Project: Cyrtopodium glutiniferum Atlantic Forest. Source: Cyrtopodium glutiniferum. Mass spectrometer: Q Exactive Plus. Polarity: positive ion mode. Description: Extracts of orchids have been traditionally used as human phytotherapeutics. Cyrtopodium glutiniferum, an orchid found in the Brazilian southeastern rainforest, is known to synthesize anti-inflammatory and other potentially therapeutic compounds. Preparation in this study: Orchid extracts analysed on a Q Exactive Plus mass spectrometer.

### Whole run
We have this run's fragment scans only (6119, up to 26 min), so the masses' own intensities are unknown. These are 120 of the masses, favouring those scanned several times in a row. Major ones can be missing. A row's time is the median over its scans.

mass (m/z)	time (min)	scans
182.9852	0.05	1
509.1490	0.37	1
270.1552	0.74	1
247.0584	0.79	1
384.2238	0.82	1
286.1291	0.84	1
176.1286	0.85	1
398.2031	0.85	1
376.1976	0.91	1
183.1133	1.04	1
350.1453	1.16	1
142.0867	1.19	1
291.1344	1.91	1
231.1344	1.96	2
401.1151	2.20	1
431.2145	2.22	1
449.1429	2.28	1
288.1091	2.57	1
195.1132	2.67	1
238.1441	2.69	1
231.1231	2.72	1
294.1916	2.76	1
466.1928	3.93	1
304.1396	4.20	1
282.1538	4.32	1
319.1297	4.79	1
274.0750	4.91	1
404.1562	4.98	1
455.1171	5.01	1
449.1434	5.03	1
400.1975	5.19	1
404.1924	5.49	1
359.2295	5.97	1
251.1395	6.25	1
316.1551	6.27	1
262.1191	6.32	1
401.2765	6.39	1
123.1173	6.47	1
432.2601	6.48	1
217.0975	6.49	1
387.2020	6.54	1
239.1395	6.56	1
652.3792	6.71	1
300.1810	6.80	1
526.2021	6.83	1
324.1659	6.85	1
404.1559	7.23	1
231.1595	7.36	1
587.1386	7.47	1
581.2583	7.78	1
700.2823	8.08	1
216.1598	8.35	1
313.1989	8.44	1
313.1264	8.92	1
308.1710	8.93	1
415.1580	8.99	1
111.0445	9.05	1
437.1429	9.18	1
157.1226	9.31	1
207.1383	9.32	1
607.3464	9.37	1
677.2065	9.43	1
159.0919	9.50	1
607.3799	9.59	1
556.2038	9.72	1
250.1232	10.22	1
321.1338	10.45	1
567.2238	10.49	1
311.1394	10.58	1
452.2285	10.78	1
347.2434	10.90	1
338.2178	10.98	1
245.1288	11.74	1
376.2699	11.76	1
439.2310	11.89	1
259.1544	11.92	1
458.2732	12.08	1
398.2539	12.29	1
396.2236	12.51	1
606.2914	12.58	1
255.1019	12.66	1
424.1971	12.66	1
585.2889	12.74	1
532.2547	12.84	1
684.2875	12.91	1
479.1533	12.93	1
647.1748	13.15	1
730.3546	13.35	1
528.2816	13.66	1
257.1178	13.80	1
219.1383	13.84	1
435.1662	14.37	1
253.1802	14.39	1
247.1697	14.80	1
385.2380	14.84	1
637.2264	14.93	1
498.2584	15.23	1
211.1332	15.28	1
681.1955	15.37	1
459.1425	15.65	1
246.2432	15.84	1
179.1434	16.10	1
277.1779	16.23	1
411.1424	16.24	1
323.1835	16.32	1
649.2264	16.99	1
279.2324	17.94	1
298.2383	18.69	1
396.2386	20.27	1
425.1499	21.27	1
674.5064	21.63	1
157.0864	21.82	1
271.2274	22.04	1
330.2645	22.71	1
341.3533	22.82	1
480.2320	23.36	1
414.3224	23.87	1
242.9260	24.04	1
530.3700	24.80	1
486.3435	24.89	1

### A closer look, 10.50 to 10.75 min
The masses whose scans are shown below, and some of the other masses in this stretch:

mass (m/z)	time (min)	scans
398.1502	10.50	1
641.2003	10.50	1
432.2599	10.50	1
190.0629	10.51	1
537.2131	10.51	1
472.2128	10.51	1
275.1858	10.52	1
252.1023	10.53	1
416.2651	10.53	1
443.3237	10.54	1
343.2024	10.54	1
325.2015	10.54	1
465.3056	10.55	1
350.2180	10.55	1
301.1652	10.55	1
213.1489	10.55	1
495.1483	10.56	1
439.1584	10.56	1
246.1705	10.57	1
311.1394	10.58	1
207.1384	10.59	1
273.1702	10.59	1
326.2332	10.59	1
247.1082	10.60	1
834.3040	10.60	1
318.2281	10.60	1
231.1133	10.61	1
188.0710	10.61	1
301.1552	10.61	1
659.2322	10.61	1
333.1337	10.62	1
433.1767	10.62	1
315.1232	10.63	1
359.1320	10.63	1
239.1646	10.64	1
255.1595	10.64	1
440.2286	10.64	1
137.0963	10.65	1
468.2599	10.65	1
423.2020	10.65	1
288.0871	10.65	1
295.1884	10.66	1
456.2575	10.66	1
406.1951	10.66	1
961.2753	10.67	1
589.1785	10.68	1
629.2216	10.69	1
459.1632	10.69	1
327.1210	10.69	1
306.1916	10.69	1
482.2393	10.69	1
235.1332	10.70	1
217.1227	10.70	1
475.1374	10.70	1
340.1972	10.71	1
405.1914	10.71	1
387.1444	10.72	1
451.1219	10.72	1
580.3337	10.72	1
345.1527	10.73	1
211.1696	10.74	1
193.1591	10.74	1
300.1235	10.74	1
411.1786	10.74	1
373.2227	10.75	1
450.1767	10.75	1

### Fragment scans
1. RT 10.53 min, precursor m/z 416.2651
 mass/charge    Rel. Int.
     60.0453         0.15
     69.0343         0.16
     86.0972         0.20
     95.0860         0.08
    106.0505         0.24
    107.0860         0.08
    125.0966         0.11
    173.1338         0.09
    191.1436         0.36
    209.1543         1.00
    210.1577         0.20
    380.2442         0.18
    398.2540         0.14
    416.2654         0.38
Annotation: Ion C21H38NO7+, likely [M+H]+ of C21H37NO7; structure open. (p = 0.83).
Peak formulas, by exact mass: 60.0453 = C2H6NO+; 69.0343 = C4H5O+; 86.0972 = C5H12N+; 95.0860 = C7H11+; 106.0505 = C3H8NO3+; 107.0860 = C8H11+; 125.0966 = C8H13O+; 173.1338 = C13H17+; 191.1436 = C13H19O+; 209.1543 = C13H21O2+; 380.2442 = C21H34NO5+ (loss of 2 H2O); 416.2654 = C21H38NO7+ precursor

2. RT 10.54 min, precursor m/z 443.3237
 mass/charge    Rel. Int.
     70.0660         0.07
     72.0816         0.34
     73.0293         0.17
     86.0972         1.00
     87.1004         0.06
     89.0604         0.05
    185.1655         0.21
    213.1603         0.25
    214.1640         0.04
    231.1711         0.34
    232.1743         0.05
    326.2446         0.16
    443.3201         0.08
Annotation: Ion C22H43N4O5+, likely [M+H]+ of C22H42N4O5; structure open. (p = 0.96).
Candidates for C22H42N4O5 [M+H]+, with the chance of each: CC(C)CC(NC(=O)C(NC(=O)C(CC(C)C)NC(=O)C(N)C(C)C)C(C)C)C(=O)O, p=0.11; not listed, p=0.89
Peak formulas, by exact mass: 70.0660 = C4H8N+; 72.0816 = C4H10N+; 73.0293 = C3H5O2+; 86.0972 = C5H12N+; 185.1655 = C10H21N2O+; 213.1603 = C11H21N2O2+; 231.1711 = C11H23N2O3+; 326.2446 = C17H32N3O3+ (loss of C5H11NO2); 443.3201 = C22H43N4O5+ precursor

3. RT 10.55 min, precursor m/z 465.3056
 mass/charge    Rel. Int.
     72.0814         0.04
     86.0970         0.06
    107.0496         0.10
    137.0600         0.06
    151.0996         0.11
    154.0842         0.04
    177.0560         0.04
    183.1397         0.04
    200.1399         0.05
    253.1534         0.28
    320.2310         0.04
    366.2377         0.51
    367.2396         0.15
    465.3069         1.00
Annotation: Appears at about the same time as scan 2, and the two masses fit one molecule, C22H42N4O5, as [M+H]+ there and [M+Na]+ here. That would make the ion C22H42N4NaO5+.
Peak formulas, by exact mass: 72.0814 = C4H10N+; 86.0970 = C5H12N+; 107.0496 = C7H7O+; 137.0600 = C8H9O2+; 154.0842 = C6H13NNaO2+; 177.0560 = C10H9O3+; 183.1397 = C11H19O2+; 200.1399 = C9H18N3O2+; 253.1534 = C11H22N2NaO3+; 366.2377 = C17H33N3NaO4+ (loss of C5H9NO); 465.3069 = C22H42N4NaO5+ precursor

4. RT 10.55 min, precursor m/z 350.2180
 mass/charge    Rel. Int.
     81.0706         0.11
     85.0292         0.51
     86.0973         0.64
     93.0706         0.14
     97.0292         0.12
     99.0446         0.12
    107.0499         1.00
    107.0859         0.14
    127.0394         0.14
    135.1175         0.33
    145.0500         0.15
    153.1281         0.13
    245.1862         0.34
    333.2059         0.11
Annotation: Ion formula C16H32NO7+; adduct and structure open. (p = 1.00).
Peak formulas, by exact mass: 81.0706 = C6H9+; 85.0292 = C4H5O2+; 93.0706 = C7H9+; 97.0292 = C5H5O2+; 99.0446 = C5H7O2+; 107.0499 = C7H7O+; 107.0859 = C8H11+; 127.0394 = C6H7O3+; 135.1175 = C10H15+; 145.0500 = C6H9O4+; 153.1281 = C10H17O+ (loss of C6H15NO6)

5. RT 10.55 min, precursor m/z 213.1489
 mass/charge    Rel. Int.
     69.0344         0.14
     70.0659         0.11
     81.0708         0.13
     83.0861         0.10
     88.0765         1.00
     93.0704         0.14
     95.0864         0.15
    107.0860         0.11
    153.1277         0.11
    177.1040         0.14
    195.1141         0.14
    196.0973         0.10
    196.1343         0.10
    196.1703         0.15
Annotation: Neutral losses: C2H4O2 to 153.1277. Small ions: 107.0860 C8H11+, 95.0864 C7H11+, 93.0704 C7H9+, 83.0861 C6H11+, 81.0708 C6H9+.

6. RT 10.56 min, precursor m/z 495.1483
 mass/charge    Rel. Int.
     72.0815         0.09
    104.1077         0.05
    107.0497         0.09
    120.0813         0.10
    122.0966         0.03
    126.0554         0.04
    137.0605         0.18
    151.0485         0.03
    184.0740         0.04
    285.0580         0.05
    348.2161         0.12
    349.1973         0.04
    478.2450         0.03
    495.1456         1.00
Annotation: Small ions: 137.0605 C8H9O2+, 126.0554 C6H8NO2+, 120.0813 C8H10N+, 107.0497 C7H7O+, 104.1077 C5H14NO+, 72.0815 C4H10N+.

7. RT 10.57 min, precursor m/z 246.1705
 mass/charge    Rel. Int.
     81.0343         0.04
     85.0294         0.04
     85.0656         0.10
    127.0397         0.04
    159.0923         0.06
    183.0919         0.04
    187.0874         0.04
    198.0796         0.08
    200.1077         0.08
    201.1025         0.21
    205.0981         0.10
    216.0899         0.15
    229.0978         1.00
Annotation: Best ion formula, uncertain: C12H24NO4+. Some main peaks are unassigned, so the spectrum may be mixed.

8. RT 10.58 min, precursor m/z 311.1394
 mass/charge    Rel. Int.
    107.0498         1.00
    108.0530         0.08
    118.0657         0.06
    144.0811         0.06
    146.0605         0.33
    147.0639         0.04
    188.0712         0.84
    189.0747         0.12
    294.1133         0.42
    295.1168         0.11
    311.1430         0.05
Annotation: [M+H]+ of C18H18N2O3; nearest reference O=C(O)C(Cc1c[nH]c2ccccc12)NCc1ccccc1O, or a close isomer.
Peak formulas, by exact mass: 107.0498 = C7H7O+; 118.0657 = C8H8N+ (loss of C10H11NO3); 144.0811 = C10H10N+ (loss of C8H9NO3); 146.0605 = C9H8NO+ (loss of C9H11NO2); 188.0712 = C11H10NO2+ (loss of C7H9NO); 294.1133 = C18H16NO3+ (loss of NH3); 311.1430 = C18H19N2O3+ precursor

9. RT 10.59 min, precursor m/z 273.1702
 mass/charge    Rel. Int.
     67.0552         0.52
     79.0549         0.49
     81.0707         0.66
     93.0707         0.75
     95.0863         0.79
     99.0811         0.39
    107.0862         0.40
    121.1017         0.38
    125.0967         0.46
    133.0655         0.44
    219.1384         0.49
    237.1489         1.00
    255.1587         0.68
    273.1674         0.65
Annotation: Neutral losses: 2 H2O to 237.1489, 3 H2O to 219.1384. Small ions: 125.0967 C8H13O+, 121.1017 C9H13+, 107.0862 C8H11+, 99.0811 C6H11O+, 95.0863 C7H11+, 93.0707 C7H9+, 81.0707 C6H9+, 79.0549 C6H7+.

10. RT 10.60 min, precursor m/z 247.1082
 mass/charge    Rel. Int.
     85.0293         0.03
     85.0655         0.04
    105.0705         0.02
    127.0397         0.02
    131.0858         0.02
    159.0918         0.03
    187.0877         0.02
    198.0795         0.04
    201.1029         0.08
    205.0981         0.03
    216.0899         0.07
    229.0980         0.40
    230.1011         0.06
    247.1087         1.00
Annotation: Ion C13H15N2O3+, likely [M+H]+ of C13H14N2O3; structure open. (p = 0.96).
Peak formulas, by exact mass: 85.0293 = C4H5O2+ (loss of C9H10N2O); 85.0655 = C5H9O+ (loss of C8H6N2O2); 105.0705 = C8H9+ (loss of C5H6N2O3); 127.0397 = C6H7O3+ (loss of C7H8N2); 131.0858 = C10H11+ (loss of C3H4N2O3); 159.0918 = C10H11N2+ (loss of C3H4O3); 187.0877 = C11H11N2O+ (loss of C2H4O2); 201.1029 = C12H13N2O+ (loss of CH2O2); 205.0981 = C11H13N2O2+ (loss of C2H2O); 216.0899 = C12H12N2O2+•; 229.0980 = C13H13N2O2+ (loss of H2O); 247.1087 = C13H15N2O3+ precursor

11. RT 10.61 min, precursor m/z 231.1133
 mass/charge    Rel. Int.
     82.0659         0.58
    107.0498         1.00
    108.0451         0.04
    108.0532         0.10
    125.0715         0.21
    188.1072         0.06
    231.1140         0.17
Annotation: Ion C13H15N2O2+, likely [M+H]+ of C13H14N2O2; structure open. (p = 0.98).
Candidates for C13H14N2O2 [M+H]+, with the chance of each: N-[(4-hydroxyphenyl)methyl]-1-methylpyrrole-2-carboxamide, Cn1cccc1C(=O)NCc1ccc(O)cc1, p=0.18; not listed, p=0.82
Peak formulas, by exact mass: 82.0659 = C5H8N+ (loss of C8H7NO2); 107.0498 = C7H7O+ (loss of C6H8N2O); 108.0451 = C6H6NO+ (loss of C7H9NO); 125.0715 = C6H9N2O+ (loss of C7H6O); 188.1072 = C12H14NO+ (loss of HNCO); 231.1140 = C13H15N2O2+ precursor

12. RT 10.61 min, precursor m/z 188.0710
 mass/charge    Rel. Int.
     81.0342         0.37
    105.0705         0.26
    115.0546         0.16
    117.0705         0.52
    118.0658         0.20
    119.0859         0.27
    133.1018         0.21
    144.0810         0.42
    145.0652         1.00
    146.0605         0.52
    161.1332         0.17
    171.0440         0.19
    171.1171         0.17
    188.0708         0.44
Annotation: Ion formula C11H10NO2+; adduct and structure open. (p = 0.99).
Peak formulas, by exact mass: 81.0342 = C5H5O+ (loss of C6H5NO); 105.0705 = C8H9+ (loss of C3HNO2); 115.0546 = C9H7+ (loss of C2H3NO2); 117.0705 = C9H9+ (loss of C2HNO2); 118.0658 = C8H8N+ (loss of C3H2O2); 144.0810 = C10H10N+ (loss of CO2); 145.0652 = C10H9O+ (loss of HNCO); 146.0605 = C9H8NO+ (loss of C2H2O); 188.0708 = C11H10NO2+ precursor

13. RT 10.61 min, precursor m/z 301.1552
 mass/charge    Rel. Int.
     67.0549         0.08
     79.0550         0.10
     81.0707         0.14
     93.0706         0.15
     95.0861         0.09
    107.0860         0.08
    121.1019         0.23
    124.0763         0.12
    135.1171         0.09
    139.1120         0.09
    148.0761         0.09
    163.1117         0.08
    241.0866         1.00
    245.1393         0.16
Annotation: Ion formula C17H21N2O3+; adduct and structure open. A better scan would help confirm this. (p = 0.92).
Peak formulas, by exact mass: 67.0549 = C5H7+; 79.0550 = C6H7+; 81.0707 = C6H9+; 93.0706 = C7H9+; 95.0861 = C7H11+; 107.0860 = C8H11+ (loss of C9H10N2O3); 121.1019 = C9H13+ (loss of C8H8N2O3); 124.0763 = C7H10NO+ (loss of C10H11NO2); 135.1171 = C10H15+ (loss of C7H6N2O3); 139.1120 = C9H15O+ (loss of C8H6N2O2); 148.0761 = C9H10NO+ (loss of C8H11NO2); 163.1117 = C11H15O+ (loss of C6H6N2O2); 241.0866 = C15H13O3+ (loss of C2H8N2)

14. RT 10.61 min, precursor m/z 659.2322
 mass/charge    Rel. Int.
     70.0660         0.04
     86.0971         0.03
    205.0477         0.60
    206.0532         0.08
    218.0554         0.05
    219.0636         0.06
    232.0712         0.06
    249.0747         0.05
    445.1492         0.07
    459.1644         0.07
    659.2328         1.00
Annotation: Ion C31H40NaO14+, likely [M+Na]+ of C31H40O14; structure open. (p = 0.95).
Candidates for C31H40O14 [M+Na]+, with the chance of each: COc1cc(C(O)C(CO)Oc2ccc(C(O)C(CO)Oc3c(OC)cc(C(O)C(O)CO)cc3OC)cc2OC)ccc1O, p=0.09; COc1cc(C(O)C(CO)Oc2c(OC)cc(C(O)C(CO)Oc3c(OC)cc(CO)cc3OC)cc2OC)cc(OC)c1O (in silico), p=0.03; not listed, p=0.88
Peak formulas, by exact mass: 205.0477 = C9H10NaO4+; 219.0636 = C10H12NaO4+; 249.0747 = C11H14NaO5+; 445.1492 = C21H26NaO9+; 459.1644 = C22H28NaO9+; 659.2328 = C31H40NaO14+ precursor

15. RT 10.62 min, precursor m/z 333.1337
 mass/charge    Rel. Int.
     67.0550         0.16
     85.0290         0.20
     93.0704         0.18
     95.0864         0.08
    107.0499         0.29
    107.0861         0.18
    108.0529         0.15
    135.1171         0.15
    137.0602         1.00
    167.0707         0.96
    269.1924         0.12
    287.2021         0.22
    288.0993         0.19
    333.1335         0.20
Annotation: Ion formula C18H21O6+; adduct and structure open. (p = 0.99).
Peak formulas, by exact mass: 67.0550 = C5H7+; 85.0290 = C4H5O2+; 93.0704 = C7H9+; 95.0864 = C7H11+; 107.0499 = C7H7O+; 107.0861 = C8H11+; 135.1171 = C10H15+ (loss of C8H6O6); 137.0602 = C8H9O2+ (loss of C10H12O4); 167.0707 = C9H11O3+ (loss of C9H10O3); 333.1335 = C18H21O6+ precursor

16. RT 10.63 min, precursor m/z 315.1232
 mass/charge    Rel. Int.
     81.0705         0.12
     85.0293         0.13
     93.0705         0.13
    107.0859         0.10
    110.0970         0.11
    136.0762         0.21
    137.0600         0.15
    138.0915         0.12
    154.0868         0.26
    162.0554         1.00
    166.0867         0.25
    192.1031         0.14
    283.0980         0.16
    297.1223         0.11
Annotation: Best ion formula, uncertain: C18H19O5+. This ion alone may not settle the call. Some main peaks are unassigned, so the spectrum may be mixed.

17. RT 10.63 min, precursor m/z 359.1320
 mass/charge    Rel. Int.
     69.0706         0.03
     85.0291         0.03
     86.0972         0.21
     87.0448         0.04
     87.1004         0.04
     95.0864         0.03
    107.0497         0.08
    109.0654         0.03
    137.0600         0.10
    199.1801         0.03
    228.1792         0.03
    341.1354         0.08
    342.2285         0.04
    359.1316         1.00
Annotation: Small ions: 109.0654 C7H9O+, 107.0497 C7H7O+, 95.0864 C7H11+, 87.0448 C4H7O2+, 86.0972 C5H12N+, 85.0291 C4H5O2+, 69.0706 C5H9+.

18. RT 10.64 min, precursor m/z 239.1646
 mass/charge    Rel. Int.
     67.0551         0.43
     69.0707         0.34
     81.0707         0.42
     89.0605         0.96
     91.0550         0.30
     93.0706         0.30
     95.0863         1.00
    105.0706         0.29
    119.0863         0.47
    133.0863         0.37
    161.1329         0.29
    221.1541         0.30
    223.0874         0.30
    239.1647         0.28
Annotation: Ion formula C14H23O3+; adduct and structure open. (p = 1.00).
Peak formulas, by exact mass: 67.0551 = C5H7+ (loss of C9H16O3); 69.0707 = C5H9+ (loss of C9H14O3); 81.0707 = C6H9+ (loss of C8H14O3); 91.0550 = C7H7+ (loss of C7H16O3); 93.0706 = C7H9+ (loss of C7H14O3); 95.0863 = C7H11+ (loss of C7H12O3); 105.0706 = C8H9+ (loss of C6H14O3); 119.0863 = C9H11+ (loss of C5H12O3); 161.1329 = C12H17+ (loss of C2H6O3); 221.1541 = C14H21O2+ (loss of H2O); 239.1647 = C14H23O3+ precursor

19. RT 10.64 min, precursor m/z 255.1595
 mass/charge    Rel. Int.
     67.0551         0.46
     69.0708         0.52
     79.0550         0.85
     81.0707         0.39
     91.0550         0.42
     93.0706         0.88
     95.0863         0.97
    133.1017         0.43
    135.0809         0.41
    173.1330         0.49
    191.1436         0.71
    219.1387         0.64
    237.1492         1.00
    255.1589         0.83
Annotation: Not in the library, but it fragments like 3-(5,6-dihydroxyheptyl)-4-methyl-2H-furan-5-one (CC1=C(CCCCC(O)C(C)O)COC1=O) offset by +26.0157 = +C2H2. So [M+H]+ of C14H22O4. The scaffold is a hypothesis.
Peak formulas, by exact mass: 67.0551 = C5H7+ (loss of C9H16O4); 69.0708 = C5H9+ (loss of C9H14O4); 79.0550 = C6H7+ (loss of C8H16O4); 81.0707 = C6H9+ (loss of C8H14O4); 91.0550 = C7H7+ (loss of C7H16O4); 93.0706 = C7H9+ (loss of C7H14O4); 95.0863 = C7H11+ (loss of C7H12O4); 133.1017 = C10H13+ (loss of C4H10O4); 135.0809 = C9H11O+ (loss of C5H12O3); 173.1330 = C13H17+; 191.1436 = C13H19O+ (loss of CH2O2 + H2O); 219.1387 = C14H19O2+ (loss of 2 H2O); 237.1492 = C14H21O3+ (loss of H2O); 255.1589 = C14H23O4+ precursor

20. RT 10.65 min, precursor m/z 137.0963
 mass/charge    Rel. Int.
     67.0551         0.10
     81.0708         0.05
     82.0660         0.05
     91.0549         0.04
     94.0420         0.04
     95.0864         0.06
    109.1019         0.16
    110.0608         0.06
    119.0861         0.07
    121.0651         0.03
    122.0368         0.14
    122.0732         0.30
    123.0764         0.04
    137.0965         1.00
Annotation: Ion C9H13O+, likely [M+H]+ of C9H12O; structure open. (p = 0.95).
Candidates for C9H12O [M+H]+, with the chance of each: Mesitol, Cc1cc(C)c(O)c(C)c1, p=0.37; 2,4,4-trimethylcyclohexa-2,5-dien-1-one, CC1=CC(C)(C)C=CC1=O, p=0.20; 2,3,6-Trimethylphenol, Cc1ccc(C)c(O)c1C, p=0.06; 3,4,5-trimethylphenol, Cc1cc(O)cc(C)c1C, p=0.05; 2,3,5-trimethylphenol, Cc1cc(C)c(C)c(O)c1, p=0.04; not listed, p=0.28
Peak formulas, by exact mass: 67.0551 = C5H7+ (loss of C4H6O); 81.0708 = C6H9+ (loss of C3H4O); 91.0549 = C7H7+ (loss of C2H6O); 94.0420 = C6H6O+•; 95.0864 = C7H11+ (loss of C2H2O); 109.1019 = C8H13+ (loss of CO); 119.0861 = C9H11+ (loss of H2O); 121.0651 = C8H9O+ (loss of CH4); 122.0732 = C8H10O+•; 137.0965 = C9H13O+ precursor

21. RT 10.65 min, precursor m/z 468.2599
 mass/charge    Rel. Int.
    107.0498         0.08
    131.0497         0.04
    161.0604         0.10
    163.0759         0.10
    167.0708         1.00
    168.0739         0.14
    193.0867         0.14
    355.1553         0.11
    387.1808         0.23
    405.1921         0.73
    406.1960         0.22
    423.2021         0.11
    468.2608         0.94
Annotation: Ion C24H38NO8+, likely [M+NH4]+ of C24H34O8; structure open. (p = 0.94).
Candidates for C24H34O8 [M+NH4]+, with the chance of each: COCC(Cc1cc(OC)c(O)c(OC)c1)C(COC)Cc1cc(OC)c(O)c(OC)c1 (in silico), p=0.15; not listed, p=0.85
Peak formulas, by exact mass: 107.0498 = C7H7O+; 131.0497 = C9H7O+; 161.0604 = C10H9O2+; 163.0759 = C10H11O2+; 167.0708 = C9H11O3+; 193.0867 = C11H13O3+; 355.1553 = C21H23O5+; 405.1921 = C22H29O7+; 468.2608 = C24H38NO8+ precursor

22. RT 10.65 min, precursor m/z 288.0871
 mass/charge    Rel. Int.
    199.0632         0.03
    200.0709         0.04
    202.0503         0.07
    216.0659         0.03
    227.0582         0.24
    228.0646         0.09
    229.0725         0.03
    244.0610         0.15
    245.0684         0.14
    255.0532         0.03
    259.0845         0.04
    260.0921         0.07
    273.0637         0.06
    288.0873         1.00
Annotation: Ion C15H14NO5+, likely [M+H]+ of C15H13NO5; structure open. (p = 0.98).
Peak formulas, by exact mass: 199.0632 = C12H9NO2+•; 200.0709 = C12H10NO2+ (loss of C3H4O3); 202.0503 = C11H8NO3+ (loss of C4H6O2); 216.0659 = C12H10NO3+ (loss of C3H4O2); 227.0582 = C13H9NO3+•; 244.0610 = C13H10NO4+ (loss of C2H4O); 255.0532 = C14H9NO4+•; 259.0845 = C14H13NO4+•; 288.0873 = C15H14NO5+ precursor

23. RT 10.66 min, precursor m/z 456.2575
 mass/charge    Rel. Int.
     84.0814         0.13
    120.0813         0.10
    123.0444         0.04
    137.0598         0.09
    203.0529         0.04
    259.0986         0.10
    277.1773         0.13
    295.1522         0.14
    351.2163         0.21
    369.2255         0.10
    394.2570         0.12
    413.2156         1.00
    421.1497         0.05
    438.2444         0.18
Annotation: Ion C21H39NNaO8+, likely [M+Na]+ of C21H39NO8; structure open. (p = 0.82).
Peak formulas, by exact mass: 84.0814 = C5H10N+; 120.0813 = C8H10N+; 123.0444 = C7H7O2+; 137.0598 = C8H9O2+; 203.0529 = C6H12NaO6+; 351.2163 = C18H32NaO5+ (loss of C3H7NO3); 413.2156 = C19H34NaO8+ (loss of C2H5N)

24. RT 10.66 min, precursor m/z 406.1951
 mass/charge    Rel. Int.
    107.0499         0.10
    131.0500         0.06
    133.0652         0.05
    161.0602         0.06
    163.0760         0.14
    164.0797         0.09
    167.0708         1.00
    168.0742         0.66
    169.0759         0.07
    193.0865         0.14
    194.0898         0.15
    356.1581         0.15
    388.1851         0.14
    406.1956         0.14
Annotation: Neutral losses: H2O to 388.1851. Small ions: 133.0652 C9H9O+, 107.0499 C7H7O+.

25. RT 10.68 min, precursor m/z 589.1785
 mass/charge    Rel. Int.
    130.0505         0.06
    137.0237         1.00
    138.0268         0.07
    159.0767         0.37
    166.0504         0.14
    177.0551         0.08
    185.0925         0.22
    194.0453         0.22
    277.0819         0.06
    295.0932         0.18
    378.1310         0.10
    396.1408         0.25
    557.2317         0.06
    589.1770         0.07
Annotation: Ion C26H29N4O12+, likely [M+H]+ of C26H28N4O12; structure open. (p = 0.77).
Peak formulas, by exact mass: 130.0505 = C5H8NO3+; 137.0237 = C7H5O3+; 159.0767 = C6H11N2O3+; 166.0504 = C8H8NO3+; 177.0551 = C10H9O3+; 185.0925 = C8H13N2O3+; 194.0453 = C9H8NO4+; 295.0932 = C13H15N2O6+; 378.1310 = C17H20N3O7+; 589.1770 = C26H29N4O12+ precursor

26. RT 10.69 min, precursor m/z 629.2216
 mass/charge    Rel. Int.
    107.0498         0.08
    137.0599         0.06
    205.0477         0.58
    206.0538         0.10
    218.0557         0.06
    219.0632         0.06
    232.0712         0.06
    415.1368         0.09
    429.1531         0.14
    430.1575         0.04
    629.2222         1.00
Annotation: Ion C30H38NaO13+, likely [M+Na]+ of C30H38O13; structure open. (p = 0.99).
Candidates for C30H38O13 [M+Na]+, with the chance of each: COc1cc(C(O)C(CO)Oc2c(OC)cc(C(O)C(CO)Oc3c(OC)cc(CO)cc3OC)cc2OC)ccc1O (in silico), p=0.19; not listed, p=0.81
Peak formulas, by exact mass: 107.0498 = C7H7O+; 137.0599 = C8H9O2+; 205.0477 = C9H10NaO4+; 218.0557 = C10H11NaO4+•; 219.0632 = C10H12NaO4+; 232.0712 = C11H13NaO4+•; 429.1531 = C21H26NaO8+; 629.2222 = C30H38NaO13+ precursor

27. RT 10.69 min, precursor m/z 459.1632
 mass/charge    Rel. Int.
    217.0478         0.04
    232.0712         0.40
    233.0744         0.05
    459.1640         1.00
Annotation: Ion C22H28NaO9+, likely [M+Na]+ of C22H28O9; structure open. (p = 0.97).
Candidates for C22H28O9 [M+Na]+, with the chance of each: COc1cc(C(O)C(CO)Oc2c(OC)cc(C=CCO)cc2OC)cc(OC)c1O, p=0.49; not listed, p=0.51
Peak formulas, by exact mass: 217.0478 = C10H10NaO4+; 232.0712 = C11H13NaO4+•; 459.1640 = C22H28NaO9+ precursor

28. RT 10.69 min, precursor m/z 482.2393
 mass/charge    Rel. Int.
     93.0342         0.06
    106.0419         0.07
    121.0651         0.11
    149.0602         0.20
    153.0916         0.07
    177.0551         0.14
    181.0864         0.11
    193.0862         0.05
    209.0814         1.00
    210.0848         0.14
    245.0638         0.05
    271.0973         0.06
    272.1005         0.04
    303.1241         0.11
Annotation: Ion C24H36NO9+, likely [M+NH4]+ of C24H32O9; structure open. (p = 0.96).
Peak formulas, by exact mass: 93.0342 = C6H5O+; 121.0651 = C8H9O+; 149.0602 = C9H9O2+; 153.0916 = C9H13O2+; 177.0551 = C10H9O3+; 181.0864 = C10H13O3+; 193.0862 = C11H13O3+; 209.0814 = C11H13O4+; 303.1241 = C17H19O5+ (loss of C7H17NO4)

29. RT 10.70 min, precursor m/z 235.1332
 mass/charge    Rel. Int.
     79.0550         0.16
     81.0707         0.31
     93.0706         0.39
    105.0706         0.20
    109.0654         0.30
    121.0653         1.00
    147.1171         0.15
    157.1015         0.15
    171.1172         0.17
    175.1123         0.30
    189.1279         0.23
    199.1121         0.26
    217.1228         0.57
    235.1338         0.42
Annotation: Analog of Rupestonic acid (C=C(C(=O)O)C1CCC(C)C2CC(=O)C(C)=C2C1); mass difference -14.0157, -CH2. So [M+H]+ of C14H18O3. The link is tentative.
Peak formulas, by exact mass: 79.0550 = C6H7+ (loss of C8H12O3); 81.0707 = C6H9+ (loss of C8H10O3); 93.0706 = C7H9+ (loss of C7H10O3); 105.0706 = C8H9+ (loss of C6H10O3); 109.0654 = C7H9O+ (loss of C7H10O2); 121.0653 = C8H9O+ (loss of C6H10O2); 147.1171 = C11H15+ (loss of C3H4O3); 157.1015 = C12H13+ (loss of C2H6O3); 171.1172 = C13H15+ (loss of CH2O2 + H2O); 175.1123 = C12H15O+ (loss of C2H4O2); 189.1279 = C13H17O+ (loss of CH2O2); 199.1121 = C14H15O+ (loss of 2 H2O); 217.1228 = C14H17O2+ (loss of H2O); 235.1338 = C14H19O3+ precursor

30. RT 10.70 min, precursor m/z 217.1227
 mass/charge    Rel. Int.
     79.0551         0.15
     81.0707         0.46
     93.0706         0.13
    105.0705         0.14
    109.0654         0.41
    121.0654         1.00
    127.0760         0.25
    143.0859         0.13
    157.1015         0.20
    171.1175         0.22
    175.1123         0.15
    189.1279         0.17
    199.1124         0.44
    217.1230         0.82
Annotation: Elutes with scan 29, and the two masses fit one molecule, C14H18O3, as [M+H]+ there and [M+H-H2O]+ here. The ion is then C14H17O2+.
Peak formulas, by exact mass: 79.0551 = C6H7+ (loss of C8H10O2); 81.0707 = C6H9+ (loss of C8H8O2); 93.0706 = C7H9+ (loss of C7H8O2); 105.0705 = C8H9+ (loss of C6H8O2); 109.0654 = C7H9O+ (loss of C7H8O); 121.0654 = C8H9O+ (loss of C6H8O); 127.0760 = C7H11O2+ (loss of C7H6); 143.0859 = C11H11+ (loss of C3H6O2); 157.1015 = C12H13+ (loss of C2H4O2); 171.1175 = C13H15+ (loss of CH2O2); 175.1123 = C12H15O+ (loss of C2H2O); 189.1279 = C13H17O+ (loss of CO); 199.1124 = C14H15O+ (loss of H2O); 217.1230 = C14H17O2+ precursor

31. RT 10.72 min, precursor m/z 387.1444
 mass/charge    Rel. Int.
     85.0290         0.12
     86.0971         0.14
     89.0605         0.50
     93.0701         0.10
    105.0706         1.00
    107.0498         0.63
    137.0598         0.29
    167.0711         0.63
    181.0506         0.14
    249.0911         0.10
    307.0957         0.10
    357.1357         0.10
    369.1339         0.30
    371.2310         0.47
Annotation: Neutral losses: CH2O to 357.1357. Small ions: 107.0498 C7H7O+, 105.0706 C8H9+, 93.0701 C7H9+, 89.0605 C4H9O2+, 86.0971 C5H12N+, 85.0290 C4H5O2+.

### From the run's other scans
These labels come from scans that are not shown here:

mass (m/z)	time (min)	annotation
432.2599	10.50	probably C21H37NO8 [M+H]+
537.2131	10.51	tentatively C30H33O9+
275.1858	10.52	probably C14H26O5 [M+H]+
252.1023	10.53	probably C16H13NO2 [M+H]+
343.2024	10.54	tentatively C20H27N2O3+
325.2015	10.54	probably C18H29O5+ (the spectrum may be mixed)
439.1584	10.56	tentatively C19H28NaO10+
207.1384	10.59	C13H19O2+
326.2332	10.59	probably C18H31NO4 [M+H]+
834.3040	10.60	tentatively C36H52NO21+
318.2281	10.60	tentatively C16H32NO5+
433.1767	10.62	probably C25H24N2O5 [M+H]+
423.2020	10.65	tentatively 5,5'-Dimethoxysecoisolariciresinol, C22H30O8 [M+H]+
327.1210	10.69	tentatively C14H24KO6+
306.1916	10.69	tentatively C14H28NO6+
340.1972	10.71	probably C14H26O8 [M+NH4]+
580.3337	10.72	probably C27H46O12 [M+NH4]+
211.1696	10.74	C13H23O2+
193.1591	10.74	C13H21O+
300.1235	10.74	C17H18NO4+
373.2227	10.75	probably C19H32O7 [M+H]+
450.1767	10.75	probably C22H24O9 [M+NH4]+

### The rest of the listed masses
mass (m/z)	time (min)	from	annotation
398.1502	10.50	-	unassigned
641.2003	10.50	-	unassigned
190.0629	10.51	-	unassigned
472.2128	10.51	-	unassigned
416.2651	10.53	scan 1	probably C21H37NO7 [M+H]+
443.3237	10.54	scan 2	probably C22H42N4O5 [M+H]+
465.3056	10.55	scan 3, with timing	probably [M+Na]+ of the molecule that gives 443.3237 (C22H42N4O5)
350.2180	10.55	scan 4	C16H32NO7+
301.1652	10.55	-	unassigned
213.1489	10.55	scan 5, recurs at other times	unassigned (perhaps background, or a peak's tail)
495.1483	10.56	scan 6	unassigned
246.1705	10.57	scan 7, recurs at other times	tentatively C12H24NO4+ (the spectrum may be mixed) (perhaps background, or a peak's tail)
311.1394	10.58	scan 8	tentatively O=C(O)C(Cc1c[nH]c2ccccc12)NCc1ccccc1O or an isomer, C18H18N2O3 [M+H]+
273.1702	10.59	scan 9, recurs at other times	unassigned (perhaps background, or a peak's tail)
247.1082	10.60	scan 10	probably C13H14N2O3 [M+H]+
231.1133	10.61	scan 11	probably C13H14N2O2 [M+H]+
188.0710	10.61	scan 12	C11H10NO2+
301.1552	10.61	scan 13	probably C17H21N2O3+
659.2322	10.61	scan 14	probably C31H40O14 [M+Na]+
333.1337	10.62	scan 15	C18H21O6+
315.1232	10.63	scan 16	tentatively C18H19O5+ (the spectrum may be mixed)
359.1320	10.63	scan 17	unassigned
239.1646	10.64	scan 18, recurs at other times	C14H23O3+ (perhaps background, or a peak's tail)
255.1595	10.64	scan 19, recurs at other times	probably C14H22O4 [M+H]+ (perhaps background, or a peak's tail)
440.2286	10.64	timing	probably [M+NH4]+ of the molecule that gives 423.2020 (tentatively 5,5'-Dimethoxysecoisolariciresinol)
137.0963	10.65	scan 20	probably C9H12O [M+H]+
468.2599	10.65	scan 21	probably C24H34O8 [M+NH4]+
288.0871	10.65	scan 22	probably C15H13NO5 [M+H]+
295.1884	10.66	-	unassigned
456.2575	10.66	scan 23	probably C21H39NO8 [M+Na]+
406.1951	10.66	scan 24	unassigned
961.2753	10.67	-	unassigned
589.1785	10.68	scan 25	probably C26H28N4O12 [M+H]+
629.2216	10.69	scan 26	probably C30H38O13 [M+Na]+
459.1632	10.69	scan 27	probably C22H28O9 [M+Na]+
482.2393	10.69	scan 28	probably C24H32O9 [M+NH4]+
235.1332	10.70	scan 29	probably C14H18O3 [M+H]+
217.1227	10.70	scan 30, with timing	probably [M+H-H2O]+ of the molecule that gives 235.1332 (C14H18O3)
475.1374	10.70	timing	probably [M+K]+ of the molecule that gives 459.1632 (C22H28O9)
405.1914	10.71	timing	probably [M+H-H2O]+ of the molecule that gives 423.2020 (tentatively 5,5'-Dimethoxysecoisolariciresinol)
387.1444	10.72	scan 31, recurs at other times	unassigned (perhaps background, or a peak's tail)
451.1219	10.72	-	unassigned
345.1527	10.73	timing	probably [M+Na]+ of the molecule that gives 340.1972 (C14H26O8)
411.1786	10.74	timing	probably [M+K]+ of the molecule that gives 373.2227 (C19H32O7)

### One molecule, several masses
- At 10.54 min, 2 masses probably come from one molecule, C22H42N4O5: 443.3237 [M+H]+ and 465.3056 [M+Na]+.
- At 10.65 min, 3 masses probably come from one molecule, tentatively 5,5'-Dimethoxysecoisolariciresinol (C22H30O8): 423.2020 [M+H]+, 440.2286 [M+NH4]+ and 405.1914 [M+H-H2O]+.
- At 10.69 min, 2 masses probably come from one molecule, C22H28O9: 459.1632 [M+Na]+ and 475.1374 [M+K]+.
- At 10.70 min, 2 masses probably come from one molecule, C14H18O3: 235.1332 [M+H]+ and 217.1227 [M+H-H2O]+.
- At 10.71 min, 2 masses probably come from one molecule, C14H26O8: 340.1972 [M+NH4]+ and 345.1527 [M+Na]+.
- At 10.75 min, 2 masses probably come from one molecule, C19H32O7: 373.2227 [M+H]+ and 411.1786 [M+K]+.